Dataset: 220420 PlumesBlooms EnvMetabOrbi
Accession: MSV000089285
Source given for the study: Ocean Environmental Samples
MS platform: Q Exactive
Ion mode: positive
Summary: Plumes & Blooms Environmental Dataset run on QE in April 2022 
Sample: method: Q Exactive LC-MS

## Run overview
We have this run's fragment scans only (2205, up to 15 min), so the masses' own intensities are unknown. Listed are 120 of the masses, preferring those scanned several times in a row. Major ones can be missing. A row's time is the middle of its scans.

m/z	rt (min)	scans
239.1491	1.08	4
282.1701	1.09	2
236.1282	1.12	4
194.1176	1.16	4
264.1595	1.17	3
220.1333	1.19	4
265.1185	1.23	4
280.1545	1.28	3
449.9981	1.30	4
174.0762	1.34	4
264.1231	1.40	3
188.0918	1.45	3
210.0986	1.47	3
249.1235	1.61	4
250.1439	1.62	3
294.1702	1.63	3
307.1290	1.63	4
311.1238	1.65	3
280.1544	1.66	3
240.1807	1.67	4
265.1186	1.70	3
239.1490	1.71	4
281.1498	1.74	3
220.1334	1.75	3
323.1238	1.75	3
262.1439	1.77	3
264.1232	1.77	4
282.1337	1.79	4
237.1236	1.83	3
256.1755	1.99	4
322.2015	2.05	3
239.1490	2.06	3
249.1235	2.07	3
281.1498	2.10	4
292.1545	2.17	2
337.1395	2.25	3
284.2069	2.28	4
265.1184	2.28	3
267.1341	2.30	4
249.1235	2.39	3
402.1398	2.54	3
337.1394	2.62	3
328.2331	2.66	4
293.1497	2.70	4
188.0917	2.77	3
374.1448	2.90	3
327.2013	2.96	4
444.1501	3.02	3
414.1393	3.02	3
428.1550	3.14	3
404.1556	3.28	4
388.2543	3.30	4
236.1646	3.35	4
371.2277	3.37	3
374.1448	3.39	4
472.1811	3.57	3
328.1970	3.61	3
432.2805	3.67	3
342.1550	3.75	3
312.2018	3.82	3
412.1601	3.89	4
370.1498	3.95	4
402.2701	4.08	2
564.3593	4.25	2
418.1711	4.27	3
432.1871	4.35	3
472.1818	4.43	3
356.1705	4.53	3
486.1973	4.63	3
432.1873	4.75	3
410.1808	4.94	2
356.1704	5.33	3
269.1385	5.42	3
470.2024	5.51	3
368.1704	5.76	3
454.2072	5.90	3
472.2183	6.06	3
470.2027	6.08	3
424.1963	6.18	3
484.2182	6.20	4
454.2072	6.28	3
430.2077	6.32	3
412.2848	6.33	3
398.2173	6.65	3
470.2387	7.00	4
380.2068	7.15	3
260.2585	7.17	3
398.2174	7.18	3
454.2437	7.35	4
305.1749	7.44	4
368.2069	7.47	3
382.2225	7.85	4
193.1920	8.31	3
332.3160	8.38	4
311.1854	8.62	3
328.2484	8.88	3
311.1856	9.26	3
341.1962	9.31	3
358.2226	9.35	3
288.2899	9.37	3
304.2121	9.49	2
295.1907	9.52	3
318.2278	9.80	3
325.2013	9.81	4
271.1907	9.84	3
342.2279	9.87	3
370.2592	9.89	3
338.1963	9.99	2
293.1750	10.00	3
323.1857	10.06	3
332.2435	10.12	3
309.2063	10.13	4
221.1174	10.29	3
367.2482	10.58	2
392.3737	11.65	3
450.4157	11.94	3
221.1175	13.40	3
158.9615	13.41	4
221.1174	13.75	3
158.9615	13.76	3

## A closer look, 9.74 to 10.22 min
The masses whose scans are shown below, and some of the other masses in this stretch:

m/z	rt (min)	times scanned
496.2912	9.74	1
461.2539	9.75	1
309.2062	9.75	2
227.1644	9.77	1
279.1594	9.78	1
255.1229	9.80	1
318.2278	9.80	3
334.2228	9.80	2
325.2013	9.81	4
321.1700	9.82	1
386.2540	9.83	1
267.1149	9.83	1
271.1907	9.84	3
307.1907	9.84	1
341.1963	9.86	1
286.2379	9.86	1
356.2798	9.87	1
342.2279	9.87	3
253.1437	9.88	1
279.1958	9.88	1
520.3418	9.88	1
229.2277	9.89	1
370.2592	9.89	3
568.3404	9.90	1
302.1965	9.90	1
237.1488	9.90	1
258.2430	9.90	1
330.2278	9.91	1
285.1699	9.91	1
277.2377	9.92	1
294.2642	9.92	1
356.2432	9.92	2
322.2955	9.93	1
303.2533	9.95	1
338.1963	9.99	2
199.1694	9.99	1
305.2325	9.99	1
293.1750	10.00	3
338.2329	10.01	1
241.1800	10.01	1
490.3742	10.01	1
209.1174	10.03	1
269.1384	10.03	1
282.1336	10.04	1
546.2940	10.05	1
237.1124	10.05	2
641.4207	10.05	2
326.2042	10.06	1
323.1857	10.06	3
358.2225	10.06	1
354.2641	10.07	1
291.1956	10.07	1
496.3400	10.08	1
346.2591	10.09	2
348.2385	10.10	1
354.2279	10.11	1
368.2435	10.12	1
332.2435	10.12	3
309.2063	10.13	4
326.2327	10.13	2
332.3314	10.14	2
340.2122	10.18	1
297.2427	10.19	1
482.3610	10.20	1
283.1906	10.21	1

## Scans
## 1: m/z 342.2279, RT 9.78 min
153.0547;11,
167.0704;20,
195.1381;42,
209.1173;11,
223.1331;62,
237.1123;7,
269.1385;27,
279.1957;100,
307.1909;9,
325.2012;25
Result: Ion C18H32NO5+, likely [M+NH4]+ of C18H28O5; structure open.
Peak formulas, by exact mass:
  325.2012 = C18H29O5+ loss of NH3
  307.1909 = C18H27O4+ loss of H2O + NH3
  279.1957 = C17H27O3+ loss of CH5NO2
  269.1385 = C14H21O5+ loss of C4H11N
  223.1331 = C13H19O3+
  209.1173 = C12H17O3+
  195.1381 = C12H19O2+
  167.0704 = C9H11O3+
  153.0547 = C8H9O3+

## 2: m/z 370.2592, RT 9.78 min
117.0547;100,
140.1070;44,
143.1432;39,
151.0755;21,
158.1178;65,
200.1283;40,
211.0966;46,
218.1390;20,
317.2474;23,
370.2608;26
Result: Composition C20H36NO5+; not identified further.
Peak formulas, by exact mass:
  370.2608 = precursor
  218.1390 = C10H20NO4+
  211.0966 = C11H15O4+
  200.1283 = C10H18NO3+
  158.1178 = C8H16NO2+
  151.0755 = C9H11O2+
  143.1432 = C9H19O+
  117.0547 = C5H9O3+

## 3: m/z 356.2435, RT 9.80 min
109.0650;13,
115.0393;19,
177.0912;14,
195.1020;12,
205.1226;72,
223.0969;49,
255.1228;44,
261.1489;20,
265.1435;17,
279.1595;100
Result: Tentative composition C19H34NO5+.
Peak formulas, by exact mass:
  279.1595 = C16H23O4+
  261.1489 = C16H21O3+
  255.1228 = C13H19O5+
  195.1020 = C11H15O3+
  177.0912 = C11H13O2+
  115.0393 = C5H7O3+
  109.0650 = C7H9O+

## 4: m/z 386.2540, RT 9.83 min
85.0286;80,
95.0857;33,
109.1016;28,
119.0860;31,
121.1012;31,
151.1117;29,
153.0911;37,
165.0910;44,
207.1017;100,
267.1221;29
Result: Tentative composition C20H36NO6+.
Peak formulas, by exact mass:
  207.1017 = C12H15O3+
  165.0910 = C10H13O2+
  153.0911 = C9H13O2+
  151.1117 = C10H15O+
  121.1012 = C9H13+
  119.0860 = C9H11+
  109.1016 = C8H13+
  95.0857 = C7H11+
  85.0286 = C4H5O2+

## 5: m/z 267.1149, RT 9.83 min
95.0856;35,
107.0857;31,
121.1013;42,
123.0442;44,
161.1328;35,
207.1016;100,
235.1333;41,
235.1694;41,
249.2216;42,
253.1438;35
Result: By mass alone: 161.1328 C12H17+, 123.0442 C7H7O2+, 121.1013 C9H13+, 107.0857 C8H11+, 95.0856 C7H11+. No formula scored well. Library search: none.

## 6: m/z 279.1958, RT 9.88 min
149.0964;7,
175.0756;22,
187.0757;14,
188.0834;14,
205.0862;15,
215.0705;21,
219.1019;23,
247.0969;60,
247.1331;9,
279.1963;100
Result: Tentative composition C17H27O3+. Much of the strong signal is not assigned to this ion.

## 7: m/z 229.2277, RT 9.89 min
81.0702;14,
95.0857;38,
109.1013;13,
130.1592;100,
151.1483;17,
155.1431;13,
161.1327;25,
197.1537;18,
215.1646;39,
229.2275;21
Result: Tentative composition C13H29N2O+. This spectrum alone may not be enough to confirm it.
Peak formulas, by exact mass:
  229.2275 = precursor
  155.1431 = C10H19O+ loss of C3H10N2
  151.1483 = C11H19+
  130.1592 = C8H20N+ loss of C5H9NO
  109.1013 = C8H13+
  95.0857 = C7H11+
  81.0702 = C6H9+

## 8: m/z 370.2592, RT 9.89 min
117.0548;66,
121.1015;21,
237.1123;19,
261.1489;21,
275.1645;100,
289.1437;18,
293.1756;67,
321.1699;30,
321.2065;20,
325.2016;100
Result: Ion C20H36NO5+, likely [M+NH4]+ of C20H32O5; structure open.
Peak formulas, by exact mass:
  325.2016 = C18H29O5+ loss of C2H7N
  321.2065 = C19H29O4+
  293.1756 = C17H25O4+
  275.1645 = C17H23O3+
  121.1015 = C9H13+
  117.0548 = C5H9O3+

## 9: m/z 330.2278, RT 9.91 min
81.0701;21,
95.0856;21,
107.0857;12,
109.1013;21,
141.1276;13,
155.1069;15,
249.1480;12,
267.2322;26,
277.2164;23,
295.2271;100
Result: Composition C17H32NO5+; not identified further.
Peak formulas, by exact mass:
  249.1480 = C15H21O3+
  155.1069 = C9H15O2+
  141.1276 = C9H17O+
  109.1013 = C8H13+
  107.0857 = C8H11+
  95.0856 = C7H11+
  81.0701 = C6H9+

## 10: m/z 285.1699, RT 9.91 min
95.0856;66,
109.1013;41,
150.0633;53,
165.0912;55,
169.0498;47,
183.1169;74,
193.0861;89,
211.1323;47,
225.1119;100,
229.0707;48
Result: Ion C15H25O5+, likely [M+H]+ of C15H24O5; structure open.
Candidates for C15H24O5 [M+H]+, with the chance of each:
  0.45 Dihydroartemisinin, CC1CCC2C(C)C(O)OC3OC4(C)CCC1C32OO4
  0.10 4-decanoyl-3-hydroxy-2-(hydroxymethyl)-2H-furan-5-one, CCCCCCCCCC(=O)C1=C(O)C(CO)OC1=O
  0.03 CCCCC(C)CCCC1=C(O)C(CC(=O)O)OC1=O
  0.42 none of these
Peak formulas, by exact mass:
  225.1119 = C12H17O4+ loss of C3H8O
  211.1323 = C12H19O3+ loss of C3H6O2
  183.1169 = C14H15+
  169.0498 = C8H9O4+
  165.0912 = C10H13O2+
  109.1013 = C8H13+
  95.0856 = C7H11+

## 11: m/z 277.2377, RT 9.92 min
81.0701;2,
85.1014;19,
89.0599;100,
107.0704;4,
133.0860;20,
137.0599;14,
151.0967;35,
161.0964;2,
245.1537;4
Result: Likely 2-[2-(2-nonoxyethoxy)ethoxy]ethanol, CCCCCCCCCOCCOCCOCCO (C15H32O4, [M+H]+). Class: Organooxygen compounds.
Candidates for C15H32O4 [M+H]+, with the chance of each:
  0.72 2-[2-(2-nonoxyethoxy)ethoxy]ethanol, CCCCCCCCCOCCOCCOCCO
  0.03 2-[2-[2-(2-methyloctoxy)ethoxy]ethoxy]ethanol, CCCCCCC(C)COCCOCCOCCO
  0.25 none of these
Peak formulas, by exact mass:
  151.0967 = C6H15O4+
  107.0704 = C4H11O3+
  85.1014 = C6H13+

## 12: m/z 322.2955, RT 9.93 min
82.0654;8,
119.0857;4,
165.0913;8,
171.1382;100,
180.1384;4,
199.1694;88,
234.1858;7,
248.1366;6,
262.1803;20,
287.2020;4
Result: Tentative composition C17H40NO4+. This spectrum alone may not be enough to confirm it.

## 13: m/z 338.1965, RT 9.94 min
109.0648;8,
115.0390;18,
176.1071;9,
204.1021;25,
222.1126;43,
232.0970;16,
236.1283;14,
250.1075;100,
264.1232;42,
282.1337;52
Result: Ion C18H28NO5+, likely [M+H]+ of C18H27NO5; structure open.
Peak formulas, by exact mass:
  282.1337 = C14H20NO5+ loss of C4H8
  264.1232 = C14H18NO4+ loss of C4H10O
  250.1075 = C13H16NO4+ loss of C5H12O
  236.1283 = C13H18NO3+
  222.1126 = C12H16NO3+
  204.1021 = C12H14NO2+
  176.1071 = C11H14NO+
  115.0390 = C5H7O3+
  109.0648 = C7H9O+

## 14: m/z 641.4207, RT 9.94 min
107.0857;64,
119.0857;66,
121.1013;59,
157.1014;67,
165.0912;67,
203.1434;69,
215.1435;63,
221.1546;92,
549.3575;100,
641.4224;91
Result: Composition C42H57O5+; not identified further. Class: Prenol lipids.
Candidates for C42H58O6 [M+H-H2O]+, with the chance of each:
  0.23 Fucoxanthin, CC(=O)OC1CC(C)(C)C(=C=CC(C)=CC=CC(C)=CC=CC=C(C)C=CC=C(C)C(=O)CC23OC2(C)CC(O)CC3(C)C)C(C)(O)C1
  0.77 none of these
Peak formulas, by exact mass:
  641.4224 = precursor
  549.3575 = C35H49O5+ loss of C7H8
  221.1546 = C14H21O2+
  215.1435 = C15H19O+
  203.1434 = C14H19O+
  165.0912 = C10H13O2+
  157.1014 = C12H13+
  121.1013 = C9H13+
  119.0857 = C9H11+
  107.0857 = C8H11+

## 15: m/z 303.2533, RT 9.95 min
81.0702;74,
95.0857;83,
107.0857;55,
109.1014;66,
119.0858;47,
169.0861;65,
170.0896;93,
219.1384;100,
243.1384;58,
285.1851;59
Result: Ion C17H35O4+, likely [M+H]+ of C17H34O4; structure open.

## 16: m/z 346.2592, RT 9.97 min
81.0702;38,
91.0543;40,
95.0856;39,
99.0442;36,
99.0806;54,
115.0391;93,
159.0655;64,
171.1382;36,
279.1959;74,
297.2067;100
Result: Composition C18H36NO5+; not identified further.
Peak formulas, by exact mass:
  297.2067 = C17H29O4+
  279.1959 = C17H27O3+
  171.1382 = C10H19O2+
  159.0655 = C7H11O4+
  115.0391 = C5H7O3+
  99.0806 = C6H11O+
  99.0442 = C5H7O2+
  95.0856 = C7H11+
  91.0543 = C7H7+
  81.0702 = C6H9+

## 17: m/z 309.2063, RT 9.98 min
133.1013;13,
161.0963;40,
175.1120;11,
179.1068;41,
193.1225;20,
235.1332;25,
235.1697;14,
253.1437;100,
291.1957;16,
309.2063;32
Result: Composition C18H29O4+; not identified further.
Peak formulas, by exact mass:
  309.2063 = precursor
  291.1957 = C18H27O3+ loss of H2O
  253.1437 = C14H21O4+ loss of C4H8
  235.1697 = C15H23O2+ loss of C3H6O2
  235.1332 = C14H19O3+ loss of C4H10O
  193.1225 = C12H17O2+
  179.1068 = C11H15O2+
  175.1120 = C12H15O+
  161.0963 = C11H13O+
  133.1013 = C10H13+

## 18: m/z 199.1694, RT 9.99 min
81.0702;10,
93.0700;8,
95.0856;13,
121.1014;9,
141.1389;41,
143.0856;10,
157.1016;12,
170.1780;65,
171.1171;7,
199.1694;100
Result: Tentative composition C12H23O2+.

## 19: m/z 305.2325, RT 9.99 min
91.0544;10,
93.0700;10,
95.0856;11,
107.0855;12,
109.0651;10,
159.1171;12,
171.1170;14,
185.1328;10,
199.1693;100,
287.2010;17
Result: [M+H]+ of C16H32O5; a weak lead is 2-[2-(2-hydroxyethoxy)ethoxy]ethyl decanoate, CCCCCCCCCC(=O)OCCOCCOCCO or something close to it.
Candidates for C16H32O5 [M+H]+, with the chance of each:
  0.23 2-[2-(2-hydroxyethoxy)ethoxy]ethyl decanoate, CCCCCCCCCC(=O)OCCOCCOCCO
  0.77 none of these
Peak formulas, by exact mass:
  199.1693 = C12H23O2+
  159.1171 = C12H15+
  109.0651 = C7H9O+
  107.0855 = C8H11+
  95.0856 = C7H11+
  93.0700 = C7H9+
  91.0544 = C7H7+

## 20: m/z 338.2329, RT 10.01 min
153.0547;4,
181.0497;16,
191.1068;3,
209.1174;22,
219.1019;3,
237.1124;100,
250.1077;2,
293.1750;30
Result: Tentative composition C19H32NO4+.
Peak formulas, by exact mass:
  293.1750 = C17H25O4+ loss of C2H7N
  237.1124 = C13H17O4+
  209.1174 = C12H17O3+
  181.0497 = C9H9O4+
  153.0547 = C8H9O3+

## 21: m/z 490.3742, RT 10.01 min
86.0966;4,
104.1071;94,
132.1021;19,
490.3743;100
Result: [M+H]+ of C26H51NO7; probably LDGCC 16:0, CCCCCCCCCCCCCCCC(=O)OCC(O)COC(OCC[N+](C)(C)C)C(=O)[O-] or a near isomer.
Peak formulas, by exact mass:
  490.3743 = precursor
  132.1021 = C6H14NO2+
  104.1071 = C5H14NO+

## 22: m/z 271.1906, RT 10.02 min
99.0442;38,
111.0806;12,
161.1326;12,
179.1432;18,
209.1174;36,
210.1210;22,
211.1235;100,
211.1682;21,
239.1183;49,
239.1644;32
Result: Ion C15H27O4+, likely [M+H]+ of C15H26O4; structure open.

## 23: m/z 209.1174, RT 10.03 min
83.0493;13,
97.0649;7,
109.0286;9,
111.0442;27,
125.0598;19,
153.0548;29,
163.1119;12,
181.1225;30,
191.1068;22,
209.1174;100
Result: Composition C12H17O3+; not identified further.
Peak formulas, by exact mass:
  209.1174 = precursor
  191.1068 = C12H15O2+ loss of H2O
  181.1225 = C11H17O2+ loss of CO
  163.1119 = C11H15O+ loss of CH2O2
  153.0548 = C8H9O3+ loss of C4H8
  125.0598 = C7H9O2+ loss of C5H8O
  111.0442 = C6H7O2+ loss of C6H10O
  109.0286 = C6H5O2+
  97.0649 = C6H9O+
  83.0493 = C5H7O+

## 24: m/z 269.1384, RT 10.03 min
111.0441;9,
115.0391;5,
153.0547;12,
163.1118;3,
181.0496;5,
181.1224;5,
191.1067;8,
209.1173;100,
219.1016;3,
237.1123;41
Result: Composition C14H21O5+; not identified further.
Peak formulas, by exact mass:
  237.1123 = C13H17O4+ loss of CH4O
  209.1173 = C12H17O3+ loss of C2H4O2
  191.1067 = C12H15O2+ loss of C2H6O3
  181.1224 = C11H17O2+ loss of C3H4O3
  181.0496 = C9H9O4+ loss of C5H12O
  153.0547 = C8H9O3+
  115.0391 = C5H7O3+
  111.0441 = C6H7O2+

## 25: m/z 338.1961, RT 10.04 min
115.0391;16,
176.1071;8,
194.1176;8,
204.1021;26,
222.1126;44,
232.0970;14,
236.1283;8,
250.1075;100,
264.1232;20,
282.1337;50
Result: Ion C18H28NO5+, likely [M+H]+ of C18H27NO5; structure open.
Peak formulas, by exact mass:
  282.1337 = C14H20NO5+ loss of C4H8
  264.1232 = C14H18NO4+ loss of C4H10O
  250.1075 = C13H16NO4+ loss of C5H12O
  236.1283 = C13H18NO3+
  222.1126 = C12H16NO3+
  204.1021 = C12H14NO2+
  194.1176 = C11H16NO2+
  176.1071 = C11H14NO+
  115.0391 = C5H7O3+

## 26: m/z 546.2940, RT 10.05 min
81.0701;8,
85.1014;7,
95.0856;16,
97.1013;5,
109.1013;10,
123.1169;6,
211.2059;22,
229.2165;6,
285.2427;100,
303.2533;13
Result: A weak lead: SQMG 14:0, C23H44O11S, [M+NH4]+.
Peak formulas, by exact mass:
  303.2533 = C17H35O4+
  285.2427 = C17H33O3+
  229.2165 = C14H29O2+
  211.2059 = C14H27O+
  123.1169 = C9H15+
  109.1013 = C8H13+
  97.1013 = C7H13+
  95.0856 = C7H11+
  85.1014 = C6H13+
  81.0701 = C6H9+

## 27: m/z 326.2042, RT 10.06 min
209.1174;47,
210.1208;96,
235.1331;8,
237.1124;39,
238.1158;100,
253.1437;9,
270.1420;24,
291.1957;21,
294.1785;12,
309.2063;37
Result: Precursor loses CH4O to 294.1785, C4H8 to 270.1420. No formula scored well. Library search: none.

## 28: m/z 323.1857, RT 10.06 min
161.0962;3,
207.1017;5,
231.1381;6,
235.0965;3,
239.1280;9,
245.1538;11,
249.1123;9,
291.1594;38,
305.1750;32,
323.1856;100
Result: Composition C18H27O5+; not identified further.
Peak formulas, by exact mass:
  323.1856 = precursor
  305.1750 = C18H25O4+ loss of H2O
  291.1594 = C17H23O4+ loss of CH4O
  249.1123 = C14H17O4+ loss of C4H10O
  245.1538 = C16H21O2+ loss of C2H6O3
  239.1280 = C13H19O4+ loss of C5H8O
  235.0965 = C13H15O4+ loss of C5H12O
  231.1381 = C15H19O2+ loss of C3H8O3
  207.1017 = C12H15O3+
  161.0962 = C11H13O+

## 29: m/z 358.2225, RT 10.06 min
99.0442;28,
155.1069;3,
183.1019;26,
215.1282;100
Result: Tentative composition C18H32NO6+. This scan alone may not settle the call.
Peak formulas, by exact mass:
  215.1282 = C11H19O4+
  183.1019 = C10H15O3+
  99.0442 = C5H7O2+

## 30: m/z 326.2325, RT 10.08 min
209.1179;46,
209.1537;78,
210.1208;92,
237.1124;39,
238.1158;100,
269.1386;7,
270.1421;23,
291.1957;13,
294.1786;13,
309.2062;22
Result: Tentative composition C18H32NO4+. Much of the strong signal is not assigned to this ion.

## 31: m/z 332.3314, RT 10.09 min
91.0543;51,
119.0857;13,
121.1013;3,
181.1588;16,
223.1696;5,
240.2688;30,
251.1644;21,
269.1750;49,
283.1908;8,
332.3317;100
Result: [M]+ of C23H42N; probably Benzyl-dimethyl-tetradecylammonium, CCCCCCCCCCCCCC[N+](C)(C)Cc1ccccc1 or a near isomer.

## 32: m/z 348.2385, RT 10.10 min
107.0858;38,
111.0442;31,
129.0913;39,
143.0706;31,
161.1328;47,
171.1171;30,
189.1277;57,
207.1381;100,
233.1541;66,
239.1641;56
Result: Ion C17H34NO6+, likely [M+NH4]+ of C17H30O6; structure open. This scan alone may not settle the call.
Peak formulas, by exact mass:
  239.1641 = C14H23O3+
  233.1541 = C15H21O2+
  189.1277 = C13H17O+
  171.1171 = C13H15+
  161.1328 = C12H17+
  143.0706 = C7H11O3+
  129.0913 = C7H13O2+
  111.0442 = C6H7O2+
  107.0858 = C8H11+

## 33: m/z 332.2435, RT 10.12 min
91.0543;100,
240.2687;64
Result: Composition C17H34NO5+; not identified further. This scan alone may not settle the call.
Peak formulas, by exact mass:
  91.0543 = C7H7+

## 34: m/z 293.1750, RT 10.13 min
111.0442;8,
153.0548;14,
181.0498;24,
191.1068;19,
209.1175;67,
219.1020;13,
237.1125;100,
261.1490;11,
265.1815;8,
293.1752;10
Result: Ion C17H25O4+, likely [M+H]+ of C17H24O4; structure open.
Peak formulas, by exact mass:
  293.1752 = precursor
  261.1490 = C16H21O3+ loss of CH4O
  237.1125 = C13H17O4+ loss of C4H8
  219.1020 = C13H15O3+ loss of C4H10O
  209.1175 = C12H17O3+ loss of C5H8O
  191.1068 = C12H15O2+
  181.0498 = C9H9O4+
  153.0548 = C8H9O3+
  111.0442 = C6H7O2+

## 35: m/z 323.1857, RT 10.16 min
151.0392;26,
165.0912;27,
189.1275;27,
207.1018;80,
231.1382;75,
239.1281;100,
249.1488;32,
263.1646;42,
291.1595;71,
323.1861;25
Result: Ion C18H27O5+, likely [M+H]+ of C18H26O5; structure open.
Peak formulas, by exact mass:
  323.1861 = precursor
  291.1595 = C17H23O4+ loss of CH4O
  263.1646 = C16H23O3+ loss of C2H4O2
  249.1488 = C15H21O3+ loss of C3H6O2
  239.1281 = C13H19O4+ loss of C5H8O
  231.1382 = C15H19O2+ loss of C3H8O3
  207.1018 = C12H15O3+
  189.1275 = C13H17O+
  165.0912 = C10H13O2+
  151.0392 = C8H7O3+

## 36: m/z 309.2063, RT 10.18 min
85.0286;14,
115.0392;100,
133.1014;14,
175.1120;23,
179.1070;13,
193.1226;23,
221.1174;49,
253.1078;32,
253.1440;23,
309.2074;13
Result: Ion C18H29O4+, likely [M+H]+ of C18H28O4; structure open.
Peak formulas, by exact mass:
  309.2074 = precursor
  253.1440 = C14H21O4+ loss of C4H8
  221.1174 = C13H17O3+ loss of C5H12O
  193.1226 = C12H17O2+
  179.1070 = C11H15O2+
  175.1120 = C12H15O+
  133.1014 = C10H13+
  115.0392 = C5H7O3+
  85.0286 = C4H5O2+

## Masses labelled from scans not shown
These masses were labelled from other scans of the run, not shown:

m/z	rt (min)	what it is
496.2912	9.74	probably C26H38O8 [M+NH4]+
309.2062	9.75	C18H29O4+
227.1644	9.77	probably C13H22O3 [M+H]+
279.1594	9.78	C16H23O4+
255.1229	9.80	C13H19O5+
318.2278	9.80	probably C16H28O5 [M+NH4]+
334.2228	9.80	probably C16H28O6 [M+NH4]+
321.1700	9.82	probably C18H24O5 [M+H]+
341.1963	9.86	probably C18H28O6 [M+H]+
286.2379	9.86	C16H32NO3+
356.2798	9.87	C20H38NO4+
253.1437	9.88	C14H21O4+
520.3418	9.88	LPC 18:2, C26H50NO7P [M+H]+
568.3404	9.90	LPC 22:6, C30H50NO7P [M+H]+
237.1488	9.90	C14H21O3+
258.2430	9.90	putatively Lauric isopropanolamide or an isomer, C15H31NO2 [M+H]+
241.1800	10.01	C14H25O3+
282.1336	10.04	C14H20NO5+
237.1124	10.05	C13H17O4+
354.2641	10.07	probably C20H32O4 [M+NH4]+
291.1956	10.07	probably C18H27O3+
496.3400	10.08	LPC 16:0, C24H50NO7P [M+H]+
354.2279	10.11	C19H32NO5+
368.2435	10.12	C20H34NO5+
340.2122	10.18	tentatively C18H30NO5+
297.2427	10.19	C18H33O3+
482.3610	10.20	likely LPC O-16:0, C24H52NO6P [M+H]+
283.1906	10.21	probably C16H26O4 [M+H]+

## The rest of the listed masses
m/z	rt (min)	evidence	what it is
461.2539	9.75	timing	probably [M+H-H2O]+ of the molecule that gives 496.2912 (C26H38O8)
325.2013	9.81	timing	probably [M+H]+ of the molecule that gives 342.2279 (C18H28O5)
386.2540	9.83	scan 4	tentatively C20H36NO6+
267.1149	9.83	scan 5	not assigned
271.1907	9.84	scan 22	probably C15H26O4 [M+H]+
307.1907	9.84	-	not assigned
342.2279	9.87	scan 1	probably C18H28O5 [M+NH4]+
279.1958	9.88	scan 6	tentatively C17H27O3+ (the spectrum may be mixed)
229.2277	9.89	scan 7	tentatively C13H29N2O+
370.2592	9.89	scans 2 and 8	probably C20H32O5 [M+NH4]+
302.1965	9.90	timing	probably [M+NH4]+ of the molecule that gives 285.1699 (C15H24O5)
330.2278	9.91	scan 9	C17H32NO5+
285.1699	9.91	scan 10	probably C15H24O5 [M+H]+
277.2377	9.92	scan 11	likely 2-[2-(2-nonoxyethoxy)ethoxy]ethanol, C15H32O4 [M+H]+, usually a lab contaminant
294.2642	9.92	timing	probably [M+NH4]+ of the molecule that gives 277.2377 (likely 2-[2-(2-nonoxyethoxy)ethoxy]ethanol), usually a lab contaminant
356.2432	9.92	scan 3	tentatively C19H34NO5+
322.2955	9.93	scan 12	tentatively C17H40NO4+
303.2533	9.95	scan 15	probably C17H34O4 [M+H]+
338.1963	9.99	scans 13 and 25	probably C18H27NO5 [M+H]+
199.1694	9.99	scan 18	tentatively C12H23O2+
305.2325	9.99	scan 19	tentatively 2-[2-(2-hydroxyethoxy)ethoxy]ethyl decanoate or an isomer, C16H32O5 [M+H]+, usually a lab contaminant
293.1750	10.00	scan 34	probably C17H24O4 [M+H]+
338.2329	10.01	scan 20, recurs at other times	tentatively C19H32NO4+ (perhaps background, or a peak's tail)
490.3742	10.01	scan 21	likely LDGCC 16:0 or an isomer, C26H51NO7 [M+H]+
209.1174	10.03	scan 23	C12H17O3+
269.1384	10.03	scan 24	C14H21O5+
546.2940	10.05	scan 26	tentatively SQMG 14:0, C23H44O11S [M+NH4]+
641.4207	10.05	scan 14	C42H57O5+
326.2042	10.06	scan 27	not assigned
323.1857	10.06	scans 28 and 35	probably C18H26O5 [M+H]+
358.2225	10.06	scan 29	tentatively C18H32NO6+
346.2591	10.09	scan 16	C18H36NO5+
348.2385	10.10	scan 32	probably C17H30O6 [M+NH4]+
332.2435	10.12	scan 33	probably C17H34NO5+
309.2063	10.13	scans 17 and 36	probably C18H28O4 [M+H]+
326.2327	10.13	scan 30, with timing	probably [M+NH4]+ of the molecule that gives 309.2063 (C18H28O4)
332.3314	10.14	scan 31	likely Benzyl-dimethyl-tetradecylammonium or an isomer, C23H42N [M]+, usually a lab contaminant

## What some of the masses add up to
- At 9.74 min, 2 masses probably come from one molecule, C26H38O8: 496.2912 [M+NH4]+ and 461.2539 [M+H-H2O]+.
- At 9.87 min, 2 masses probably come from one molecule, C18H28O5: 342.2279 [M+NH4]+ and 325.2013 [M+H]+.
- At 9.91 min, 2 masses probably come from one molecule, C15H24O5: 285.1699 [M+H]+ and 302.1965 [M+NH4]+.
- At 9.92 min, 2 masses probably come from one molecule, likely 2-[2-(2-nonoxyethoxy)ethoxy]ethanol (C15H32O4), usually a lab contaminant: 277.2377 [M+H]+ and 294.2642 [M+NH4]+.
- At 10.13 min, 2 masses probably come from one molecule, C18H28O4: 309.2063 [M+H]+ and 326.2327 [M+NH4]+.